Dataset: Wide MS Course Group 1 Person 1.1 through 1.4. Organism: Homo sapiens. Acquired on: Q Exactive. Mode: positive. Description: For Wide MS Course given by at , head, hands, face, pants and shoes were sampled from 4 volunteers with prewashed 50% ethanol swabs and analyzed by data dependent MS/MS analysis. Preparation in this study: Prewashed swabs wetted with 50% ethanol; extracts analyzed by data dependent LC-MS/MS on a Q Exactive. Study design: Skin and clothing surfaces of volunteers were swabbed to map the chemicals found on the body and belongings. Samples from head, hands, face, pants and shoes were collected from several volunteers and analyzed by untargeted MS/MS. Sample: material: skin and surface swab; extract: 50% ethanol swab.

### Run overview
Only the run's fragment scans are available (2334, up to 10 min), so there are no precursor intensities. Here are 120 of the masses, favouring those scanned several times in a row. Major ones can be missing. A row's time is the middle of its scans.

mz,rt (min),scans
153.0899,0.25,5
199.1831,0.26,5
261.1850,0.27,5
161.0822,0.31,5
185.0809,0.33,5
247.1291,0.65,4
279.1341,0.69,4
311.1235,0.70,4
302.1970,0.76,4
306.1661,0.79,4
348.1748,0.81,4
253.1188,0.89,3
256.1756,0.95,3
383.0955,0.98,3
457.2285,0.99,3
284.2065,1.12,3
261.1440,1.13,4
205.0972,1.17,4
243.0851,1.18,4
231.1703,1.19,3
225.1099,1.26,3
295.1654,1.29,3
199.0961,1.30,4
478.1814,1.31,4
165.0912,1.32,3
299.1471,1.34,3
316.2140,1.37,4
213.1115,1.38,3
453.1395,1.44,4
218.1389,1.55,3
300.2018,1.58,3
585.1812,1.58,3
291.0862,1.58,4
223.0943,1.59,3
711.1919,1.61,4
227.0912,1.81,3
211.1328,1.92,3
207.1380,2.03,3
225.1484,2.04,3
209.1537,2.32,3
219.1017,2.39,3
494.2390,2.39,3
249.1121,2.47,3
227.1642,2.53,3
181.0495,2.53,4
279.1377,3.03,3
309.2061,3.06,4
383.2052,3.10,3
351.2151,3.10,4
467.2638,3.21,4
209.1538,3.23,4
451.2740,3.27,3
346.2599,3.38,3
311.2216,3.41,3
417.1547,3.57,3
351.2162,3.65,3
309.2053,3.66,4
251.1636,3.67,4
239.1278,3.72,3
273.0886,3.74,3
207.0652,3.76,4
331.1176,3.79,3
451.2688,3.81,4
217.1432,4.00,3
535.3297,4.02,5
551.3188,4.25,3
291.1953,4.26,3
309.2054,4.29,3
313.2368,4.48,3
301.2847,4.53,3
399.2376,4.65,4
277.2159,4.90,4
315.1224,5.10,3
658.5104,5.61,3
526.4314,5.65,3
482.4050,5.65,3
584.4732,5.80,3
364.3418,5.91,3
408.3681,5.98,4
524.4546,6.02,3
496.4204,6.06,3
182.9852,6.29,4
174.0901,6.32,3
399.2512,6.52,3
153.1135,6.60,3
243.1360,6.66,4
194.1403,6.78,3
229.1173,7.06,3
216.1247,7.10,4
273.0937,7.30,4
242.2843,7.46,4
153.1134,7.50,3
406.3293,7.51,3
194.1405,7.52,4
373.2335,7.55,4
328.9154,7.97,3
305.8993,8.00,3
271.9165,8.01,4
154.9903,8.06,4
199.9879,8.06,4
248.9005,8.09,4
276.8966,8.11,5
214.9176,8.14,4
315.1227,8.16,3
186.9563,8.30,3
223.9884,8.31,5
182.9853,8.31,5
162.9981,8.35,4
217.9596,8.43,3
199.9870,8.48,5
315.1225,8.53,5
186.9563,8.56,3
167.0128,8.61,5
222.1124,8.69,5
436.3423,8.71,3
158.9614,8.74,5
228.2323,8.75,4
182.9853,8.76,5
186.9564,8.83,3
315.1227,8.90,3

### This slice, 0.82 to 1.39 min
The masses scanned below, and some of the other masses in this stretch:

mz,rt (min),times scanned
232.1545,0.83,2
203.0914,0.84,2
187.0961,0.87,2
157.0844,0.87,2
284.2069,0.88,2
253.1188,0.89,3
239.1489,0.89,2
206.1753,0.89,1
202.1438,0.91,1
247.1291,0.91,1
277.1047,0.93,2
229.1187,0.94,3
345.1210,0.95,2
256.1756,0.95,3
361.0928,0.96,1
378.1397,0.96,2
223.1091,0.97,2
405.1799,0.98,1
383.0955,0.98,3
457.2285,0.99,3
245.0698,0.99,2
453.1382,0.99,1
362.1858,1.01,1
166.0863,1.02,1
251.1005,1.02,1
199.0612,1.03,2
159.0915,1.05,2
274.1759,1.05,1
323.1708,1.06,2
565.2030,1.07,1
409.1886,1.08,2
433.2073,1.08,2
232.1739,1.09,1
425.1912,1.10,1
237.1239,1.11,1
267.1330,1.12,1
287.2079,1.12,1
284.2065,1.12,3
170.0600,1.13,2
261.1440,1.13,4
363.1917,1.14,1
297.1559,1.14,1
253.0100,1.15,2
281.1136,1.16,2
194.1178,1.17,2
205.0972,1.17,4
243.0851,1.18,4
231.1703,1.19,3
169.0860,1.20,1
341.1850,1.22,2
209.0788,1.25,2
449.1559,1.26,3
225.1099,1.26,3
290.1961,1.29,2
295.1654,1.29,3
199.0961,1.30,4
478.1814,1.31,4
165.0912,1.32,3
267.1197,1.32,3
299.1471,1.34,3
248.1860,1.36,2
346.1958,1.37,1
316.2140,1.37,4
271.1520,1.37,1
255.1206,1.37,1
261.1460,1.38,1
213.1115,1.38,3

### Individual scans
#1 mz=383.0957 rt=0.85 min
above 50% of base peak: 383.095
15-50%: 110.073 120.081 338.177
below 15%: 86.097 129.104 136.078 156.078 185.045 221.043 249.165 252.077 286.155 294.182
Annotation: Losses from the precursor: C6H10O5 to 221.043. Low-mass fragments fit 120.081 C8H10N+. Often a marker: 120.081 (phenylalanine immonium); isomers are possible.

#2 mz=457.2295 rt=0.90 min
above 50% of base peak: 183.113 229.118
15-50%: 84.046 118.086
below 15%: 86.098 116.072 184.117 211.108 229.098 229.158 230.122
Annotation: Tentative composition C20H33N4O8+. (p = 0.79). Likely class: Carboxylic acids and derivatives.
Peak assignments: 229.118 C10H17N2O4+; 229.098 C13H13N2O2+; 211.108 C10H15N2O3+; 183.113 C9H15N2O2+; 118.086 C5H12NO2+

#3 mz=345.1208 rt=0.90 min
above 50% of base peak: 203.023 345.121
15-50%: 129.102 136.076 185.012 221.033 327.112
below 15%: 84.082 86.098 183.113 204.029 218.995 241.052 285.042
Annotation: Losses from the precursor: H2O to 327.112. Low-mass fragments fit 129.102 C6H13N2O+.

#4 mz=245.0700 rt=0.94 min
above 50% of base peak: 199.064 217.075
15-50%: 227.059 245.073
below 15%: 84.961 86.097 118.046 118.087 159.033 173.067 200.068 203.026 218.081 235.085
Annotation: Likely metal adduct ion. (p = 0.85)

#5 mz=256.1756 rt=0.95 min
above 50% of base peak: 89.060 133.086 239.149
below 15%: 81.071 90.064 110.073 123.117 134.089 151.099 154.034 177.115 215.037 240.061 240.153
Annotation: Tentatively pentaethylene glycol, OCCOCCOCCOCCOCCO (C10H22O6, [M+NH4]+). (p = 0.53).
Ranked candidates for C10H22O6 [M+NH4]+: pentaethylene glycol, OCCOCCOCCOCCOCCO, p=0.53; something else, p=0.47
Peak assignments: 239.149 C10H23O6+; 133.086 C6H13O3+; 123.117 C9H15+; 89.060 C4H9O2+

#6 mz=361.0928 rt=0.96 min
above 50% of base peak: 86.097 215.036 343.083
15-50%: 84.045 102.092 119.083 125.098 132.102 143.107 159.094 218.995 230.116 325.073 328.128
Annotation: Losses from the precursor: H2O to 343.083, C6H10O4 to 215.036. Low-mass fragments fit 143.107 C8H15O2+, 132.102 C6H14NO2+, 102.092 C5H12NO+, 86.097 C5H12N+, 84.045 C4H6NO+. Often a marker: 86.097 (leucine or isoleucine immonium), 84.045 (glutamate or glutamine fragment); isomers are possible.

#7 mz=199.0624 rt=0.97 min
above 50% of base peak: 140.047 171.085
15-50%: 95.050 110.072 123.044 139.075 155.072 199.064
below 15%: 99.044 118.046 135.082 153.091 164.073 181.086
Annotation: Losses from the precursor: CO2 to 155.072. Low-mass fragments fit 123.044 C7H7O2+, 99.044 C5H7O2+, 95.050 C6H7O+.

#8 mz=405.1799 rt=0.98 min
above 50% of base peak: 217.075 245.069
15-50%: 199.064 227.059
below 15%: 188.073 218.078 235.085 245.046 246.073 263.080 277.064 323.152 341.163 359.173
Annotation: Losses from the precursor: CH2O2 to 359.173. Candidate ion formulas, none certain: C16H29N4O6S+ 0.21.

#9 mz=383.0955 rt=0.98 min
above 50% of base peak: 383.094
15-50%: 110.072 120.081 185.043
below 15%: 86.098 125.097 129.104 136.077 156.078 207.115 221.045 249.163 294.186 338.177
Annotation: Low-mass fragments fit 120.081 C8H10N+. Often a marker: 120.081 (phenylalanine immonium); isomers are possible.

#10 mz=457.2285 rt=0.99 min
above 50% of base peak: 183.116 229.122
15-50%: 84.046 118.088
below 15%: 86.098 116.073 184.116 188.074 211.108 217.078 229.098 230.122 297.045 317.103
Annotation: Tentative composition C20H33N4O8+. (p = 0.79). Likely class: Carboxylic acids and derivatives.
Peak assignments: 317.103 C17H17O6+; 229.122 C15H17O2+; 229.098 C13H13N2O2+; 211.108 C10H15N2O3+; 183.116 C14H15+

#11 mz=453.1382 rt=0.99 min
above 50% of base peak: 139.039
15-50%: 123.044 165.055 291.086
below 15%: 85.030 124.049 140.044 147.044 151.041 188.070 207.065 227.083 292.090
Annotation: [M+H]+ of C21H24O11; a weak lead is Catechin 7-O-glucopyranoside, OCC1OC(Oc2cc(O)c3c(c2)OC(c2ccc(O)c(O)c2)C(O)C3)C(O)C(O)C1O or something close to it. (p = 0.50).
Peak assignments: 291.086 C15H15O6+; 207.065 C11H11O4+; 165.055 C9H9O3+; 147.044 C9H7O2+; 139.039 C7H7O3+; 123.044 C7H7O2+

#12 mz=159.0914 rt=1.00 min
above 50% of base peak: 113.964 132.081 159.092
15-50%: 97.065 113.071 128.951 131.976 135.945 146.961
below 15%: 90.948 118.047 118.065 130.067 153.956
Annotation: C10H11N2+; most likely C10H10N2 as [M+H]+. No structure assigned. Much of the strong signal is not assigned to this ion.

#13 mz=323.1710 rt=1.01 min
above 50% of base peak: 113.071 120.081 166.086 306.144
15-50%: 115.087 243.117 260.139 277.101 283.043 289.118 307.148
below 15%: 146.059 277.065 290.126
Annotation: C15H23N4O4+; most likely C15H22N4O4 as [M+H]+. No structure assigned. (p = 0.88).
Ranked candidates for C15H22N4O4 [M+H]+: NC(=O)NCCCC(N)C(=O)NC(Cc1ccccc1)C(=O)O (in silico), p=0.21; something else, p=0.79
Peak assignments: 306.144 C15H20N3O4+; 260.139 C14H18N3O2+; 166.086 C9H12NO2+; 146.059 C9H8NO+; 120.081 C8H10N+; 115.087 C5H11N2O+; 113.071 C5H9N2O+

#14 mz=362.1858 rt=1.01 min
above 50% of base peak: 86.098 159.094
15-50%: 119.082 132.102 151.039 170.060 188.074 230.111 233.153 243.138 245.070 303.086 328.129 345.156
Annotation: Low-mass fragments fit 132.102 C6H14NO2+, 119.082 C4H11N2O2+.

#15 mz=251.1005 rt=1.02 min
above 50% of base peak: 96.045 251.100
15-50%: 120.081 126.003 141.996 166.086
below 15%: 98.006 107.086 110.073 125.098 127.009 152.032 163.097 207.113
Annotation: [M+Na]+ of C10H16N2O4; a weak lead is Pyroglutamylvaline, CC(C)C(NC(=O)C1CCC(=O)N1)C(=O)O or something close to it. (p = 0.57). Likely class: Carboxylic acids and derivatives. Another ion of the same compound would help confirm this.
Peak assignments: 251.100 precursor; 166.086 C9H12NO2+; 163.097 C7H15O4+; 152.032 C5H7NNaO3+; 120.081 C8H10N+; 107.086 C8H11+; 96.045 C5H6NO+

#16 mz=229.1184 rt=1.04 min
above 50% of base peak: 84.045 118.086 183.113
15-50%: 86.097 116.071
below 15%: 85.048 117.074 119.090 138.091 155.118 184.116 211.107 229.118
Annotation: Appears at about the same time as scan 15, and together they fit one molecule, C10H16N2O4, as [M+Na]+ there and [M+H]+ here. Putatively Pyroglutamylvaline (C10H16N2O4, [M+H]+): CC(C)C(NC(=O)C1CCC(=O)N1)C(=O)O No standard was run, so an isomer is possible. Belongs to Organic acids and derivatives > Carboxylic acids and derivatives.
Peak assignments: 229.118 precursor; 211.107 C10H15N2O3+; 183.113 C9H15N2O2+; 155.118 C8H15N2O+; 138.091 C8H12NO+; 118.086 C5H12NO2+; 116.071 C5H10NO2+; 86.097 C5H12N+; 84.045 C4H6NO+

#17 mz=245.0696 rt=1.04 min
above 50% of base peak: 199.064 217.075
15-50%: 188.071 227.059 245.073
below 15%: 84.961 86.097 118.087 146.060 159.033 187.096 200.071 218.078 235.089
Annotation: Likely metal adduct ion. (p = 0.85)

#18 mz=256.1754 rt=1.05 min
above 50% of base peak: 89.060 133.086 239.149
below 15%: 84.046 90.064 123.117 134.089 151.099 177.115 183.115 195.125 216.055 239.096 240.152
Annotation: Likely pentaethylene glycol, OCCOCCOCCOCCOCCO (C10H22O6, [M+NH4]+). (p = 0.89). Likely class: Organooxygen compounds.
Ranked candidates for C10H22O6 [M+NH4]+: pentaethylene glycol, OCCOCCOCCOCCOCCO, p=0.89; something else, p=0.11
Peak assignments: 239.149 C10H23O6+; 133.086 C6H13O3+; 123.117 C9H15+; 89.060 C4H9O2+

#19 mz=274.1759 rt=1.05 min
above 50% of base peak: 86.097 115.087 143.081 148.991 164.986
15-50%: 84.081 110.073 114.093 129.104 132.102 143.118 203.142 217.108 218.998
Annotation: C12H24N3O4+; most likely C12H23N3O4 as [M+H]+. No structure assigned. A better scan would help confirm this. (p = 0.88).
Peak assignments: 203.142 C12H17N3+•; 143.118 C7H15N2O+; 143.081 C6H11N2O2+; 132.102 C6H14NO2+; 115.087 C5H11N2O+; 86.097 C5H12N+; 84.081 C5H10N+

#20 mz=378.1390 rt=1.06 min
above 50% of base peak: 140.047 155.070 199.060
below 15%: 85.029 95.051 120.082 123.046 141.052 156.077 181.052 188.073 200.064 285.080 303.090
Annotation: Glucosyringic acid, COc1cc(C(=O)O)cc(OC)c1OC1OC(CO)C(O)C(O)C1O or a close isomer (C15H20O10, [M+NH4]+). (p = 0.93). Likely class: Tannins.
Ranked candidates for C15H20O10 [M+NH4]+: Glucosyringic acid, COc1cc(C(=O)O)cc(OC)c1OC1OC(CO)C(O)C(O)C1O, p=0.40; Benzoic acid + 1O, 2MeO, O-Hex, COc1cc(C(=O)OC2OC(CO)C(O)C(O)C2O)cc(OC)c1O, p=0.12; something else, p=0.48
Peak assignments: 285.080 C9H17O10+; 199.060 C9H11O5+; 155.070 C8H11O3+; 140.047 C7H8O3+•; 85.029 C4H5O2+

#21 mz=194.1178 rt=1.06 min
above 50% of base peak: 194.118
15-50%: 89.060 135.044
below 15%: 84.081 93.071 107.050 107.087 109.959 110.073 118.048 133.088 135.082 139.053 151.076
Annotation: C11H16NO2+; most likely C11H15NO2 as [M+H]+. No structure assigned. (p = 0.81).
Peak assignments: 194.118 precursor; 151.076 C9H11O2+; 135.044 C8H7O2+; 107.050 C7H7O+; 84.081 C5H10N+

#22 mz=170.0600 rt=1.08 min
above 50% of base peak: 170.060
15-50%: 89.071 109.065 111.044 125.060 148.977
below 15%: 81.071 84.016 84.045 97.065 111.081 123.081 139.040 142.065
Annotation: Ion formula C11H8NO+; adduct and structure open. Another ion of the same compound would help confirm this. Much of the strong signal is not assigned to this ion.

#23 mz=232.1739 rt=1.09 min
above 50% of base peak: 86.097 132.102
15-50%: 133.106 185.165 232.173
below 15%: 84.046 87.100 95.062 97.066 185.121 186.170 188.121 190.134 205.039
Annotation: C11H23N2O3+; most likely C11H22N2O3 as [M+H]+. No structure assigned. (p = 0.93) Likely class: Carboxylic acids and derivatives. The selected precursor is its M+1 isotope peak.

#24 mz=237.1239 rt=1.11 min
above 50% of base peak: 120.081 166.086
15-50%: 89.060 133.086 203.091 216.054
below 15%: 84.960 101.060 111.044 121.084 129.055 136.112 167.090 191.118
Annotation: Ion formula C12H17N2O3+; adduct and structure open. (p = 0.95). Likely class: Carboxylic acids and derivatives. A better scan would help confirm this.
Peak assignments: 191.118 C11H15N2O+; 166.086 C9H12NO2+; 136.112 C9H14N+; 129.055 C6H9O3+; 120.081 C8H10N+; 111.044 C6H7O2+; 101.060 C5H9O2+

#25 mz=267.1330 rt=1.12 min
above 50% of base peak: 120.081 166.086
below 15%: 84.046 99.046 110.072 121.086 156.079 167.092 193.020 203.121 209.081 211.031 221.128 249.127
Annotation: Losses from the precursor: CH2O2 to 221.128. Candidate ion formulas, none certain: C13H19N2O4+ 0.62. The first would be C13H18N2O4 as [M+H]+. If C13H19N2O4+: assigned product ions: 221.128 C12H17N2O2+, 209.081 C11H13O4+, 166.086 C9H12NO2+, 120.081 C8H10N+.

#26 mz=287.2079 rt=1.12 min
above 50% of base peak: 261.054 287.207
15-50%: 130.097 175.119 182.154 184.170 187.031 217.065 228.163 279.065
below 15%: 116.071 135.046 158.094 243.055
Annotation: Low-mass fragments fit 130.097 C5H12N3O+, 116.071 C5H10NO2+.

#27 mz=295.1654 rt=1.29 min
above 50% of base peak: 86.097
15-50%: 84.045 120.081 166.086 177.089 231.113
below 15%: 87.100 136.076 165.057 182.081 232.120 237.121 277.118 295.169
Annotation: [M+H]+ of C15H22N2O4; a weak lead is H-Leu-Tyr-OH, CC(C)CC(N)C(=O)NC(Cc1ccc(O)cc1)C(=O)O or something close to it. (p = 0.54). Likely class: Carboxylic acids and derivatives.
Peak assignments: 295.169 precursor; 231.113 C13H15N2O2+; 182.081 C9H12NO3+; 166.086 C9H12NO2+; 136.076 C8H10NO+; 120.081 C8H10N+; 86.097 C5H12N+; 84.045 C4H6NO+

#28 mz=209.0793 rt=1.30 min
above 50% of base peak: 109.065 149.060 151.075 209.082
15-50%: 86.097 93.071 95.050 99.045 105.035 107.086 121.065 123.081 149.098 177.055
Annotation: Low-mass fragments fit 123.081 C8H11O+, 121.065 C8H9O+, 109.065 C7H9O+, 107.086 C8H11+, 99.045 C5H7O2+, 95.050 C6H7O+.

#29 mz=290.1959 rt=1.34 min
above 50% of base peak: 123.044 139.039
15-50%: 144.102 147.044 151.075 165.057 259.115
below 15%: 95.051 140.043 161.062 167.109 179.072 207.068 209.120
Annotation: Tentative composition C14H28NO5+. This spectrum alone may not be enough to confirm it. (p = 0.70).
Peak assignments: 151.075 C9H11O2+; 147.044 C9H7O2+; 139.039 C7H7O3+; 123.044 C7H7O2+

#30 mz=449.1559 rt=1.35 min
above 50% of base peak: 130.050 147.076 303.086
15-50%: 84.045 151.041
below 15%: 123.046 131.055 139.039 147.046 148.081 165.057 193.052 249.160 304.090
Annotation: C21H25N2O9+; most likely C21H24N2O9 as [M+H]+. No structure assigned. (p = 0.88).
Ranked candidates for C21H24N2O9 [M+H]+: NC(=O)CCC(NCc1c(O)cc(O)c2c1OC(c1ccc(O)c(O)c1)C(O)C2)C(=O)O (in silico), p=0.15; something else, p=0.85
Peak assignments: 303.086 C16H15O6+; 249.160 C14H21N2O2+; 147.076 C5H11N2O3+; 139.039 C7H7O3+; 130.050 C5H8NO3+; 84.045 C4H6NO+

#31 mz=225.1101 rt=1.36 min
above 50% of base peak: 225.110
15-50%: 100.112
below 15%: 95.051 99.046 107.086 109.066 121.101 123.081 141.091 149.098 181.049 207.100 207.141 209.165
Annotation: Tentative composition C10H18NaO4+. A better scan would help confirm this.

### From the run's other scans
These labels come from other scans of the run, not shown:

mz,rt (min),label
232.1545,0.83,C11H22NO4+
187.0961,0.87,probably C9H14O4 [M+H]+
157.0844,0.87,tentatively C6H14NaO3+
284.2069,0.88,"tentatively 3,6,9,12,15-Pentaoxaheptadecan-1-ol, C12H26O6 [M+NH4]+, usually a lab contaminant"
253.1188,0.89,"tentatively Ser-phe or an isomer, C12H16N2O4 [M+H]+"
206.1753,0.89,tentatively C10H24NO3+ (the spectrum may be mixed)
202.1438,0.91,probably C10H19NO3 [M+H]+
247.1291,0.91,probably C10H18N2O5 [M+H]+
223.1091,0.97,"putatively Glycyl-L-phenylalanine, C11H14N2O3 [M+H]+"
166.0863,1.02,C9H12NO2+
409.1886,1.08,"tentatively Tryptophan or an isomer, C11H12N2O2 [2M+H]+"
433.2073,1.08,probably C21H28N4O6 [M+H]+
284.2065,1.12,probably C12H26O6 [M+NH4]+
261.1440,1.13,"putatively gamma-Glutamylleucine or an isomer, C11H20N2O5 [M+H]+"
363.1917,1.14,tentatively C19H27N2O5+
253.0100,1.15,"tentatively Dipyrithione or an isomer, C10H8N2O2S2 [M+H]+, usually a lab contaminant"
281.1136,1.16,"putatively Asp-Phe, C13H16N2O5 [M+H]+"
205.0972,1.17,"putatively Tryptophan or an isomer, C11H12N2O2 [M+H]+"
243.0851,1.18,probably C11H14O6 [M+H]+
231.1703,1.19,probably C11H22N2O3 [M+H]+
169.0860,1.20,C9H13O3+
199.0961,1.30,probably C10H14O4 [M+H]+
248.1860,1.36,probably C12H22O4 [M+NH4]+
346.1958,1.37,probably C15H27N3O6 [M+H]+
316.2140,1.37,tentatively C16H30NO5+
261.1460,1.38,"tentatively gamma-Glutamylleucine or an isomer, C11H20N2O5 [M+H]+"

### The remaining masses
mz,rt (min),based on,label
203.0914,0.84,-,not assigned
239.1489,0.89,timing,"probably [M+H]+ of the molecule that gives 256.1756 (likely pentaethylene glycol), usually a lab contaminant"
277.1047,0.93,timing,"probably [M+K]+ of the molecule that gives 256.1756 (likely pentaethylene glycol), usually a lab contaminant"
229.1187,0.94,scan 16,"putatively Pyroglutamylvaline, C10H16N2O4 [M+H]+"
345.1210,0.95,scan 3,not assigned
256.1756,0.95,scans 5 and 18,"likely pentaethylene glycol, C10H22O6 [M+NH4]+, usually a lab contaminant"
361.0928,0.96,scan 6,not assigned
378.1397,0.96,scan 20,"Glucosyringic acid or an isomer, C15H20O10 [M+NH4]+"
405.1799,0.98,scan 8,not assigned
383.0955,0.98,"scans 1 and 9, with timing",probably [M+Na]+ of the molecule that gives 378.1397 (Glucosyringic acid or an isomer)
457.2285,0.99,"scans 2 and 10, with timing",probably [2M+H]+ of the molecule that gives 229.1187 (putatively Pyroglutamylvaline)
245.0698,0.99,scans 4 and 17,probably a metal adduct ion
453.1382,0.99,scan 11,"tentatively Catechin 7-O-glucopyranoside or an isomer, C21H24O11 [M+H]+"
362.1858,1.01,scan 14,not assigned
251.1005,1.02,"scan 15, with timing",probably [M+Na]+ of the molecule that gives 229.1187 (putatively Pyroglutamylvaline)
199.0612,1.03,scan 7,not assigned
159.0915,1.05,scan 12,probably C10H10N2 [M+H]+ (the spectrum may be mixed)
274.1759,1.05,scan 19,probably C12H23N3O4 [M+H]+
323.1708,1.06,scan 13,probably C15H22N4O4 [M+H]+
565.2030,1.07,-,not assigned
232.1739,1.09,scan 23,perhaps an isotope peak of C11H23N2O3+
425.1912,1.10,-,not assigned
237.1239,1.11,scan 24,probably C12H17N2O3+
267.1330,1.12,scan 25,not assigned
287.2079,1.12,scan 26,not assigned
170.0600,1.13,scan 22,probably C11H8NO+ (the spectrum may be mixed)
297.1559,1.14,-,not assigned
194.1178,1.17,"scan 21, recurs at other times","probably C11H15NO2 [M+H]+ (perhaps background, or a peak's tail)"
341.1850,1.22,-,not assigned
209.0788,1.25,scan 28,not assigned
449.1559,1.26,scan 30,probably C21H24N2O9 [M+H]+
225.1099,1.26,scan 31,tentatively C10H18NaO4+
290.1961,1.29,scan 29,tentatively C14H28NO5+
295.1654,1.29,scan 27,"tentatively H-Leu-Tyr-OH or an isomer, C15H22N2O4 [M+H]+"
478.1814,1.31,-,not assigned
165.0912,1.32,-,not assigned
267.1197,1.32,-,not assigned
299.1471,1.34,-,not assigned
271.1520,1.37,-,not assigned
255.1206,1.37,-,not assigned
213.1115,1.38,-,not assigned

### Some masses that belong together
- At 0.94 min, 3 masses probably come from one molecule, putatively Pyroglutamylvaline (C10H16N2O4): 229.1187 [M+H]+, 251.1005 [M+Na]+ and 457.2285 [2M+H]+.
- At 0.95 min, 3 masses probably come from one molecule, likely pentaethylene glycol (C10H22O6), usually a lab contaminant: 256.1756 [M+NH4]+, 239.1489 [M+H]+ and 277.1047 [M+K]+.
- At 0.96 min, 2 masses probably come from one molecule, Glucosyringic acid or an isomer (C15H20O10): 378.1397 [M+NH4]+ and 383.0955 [M+Na]+.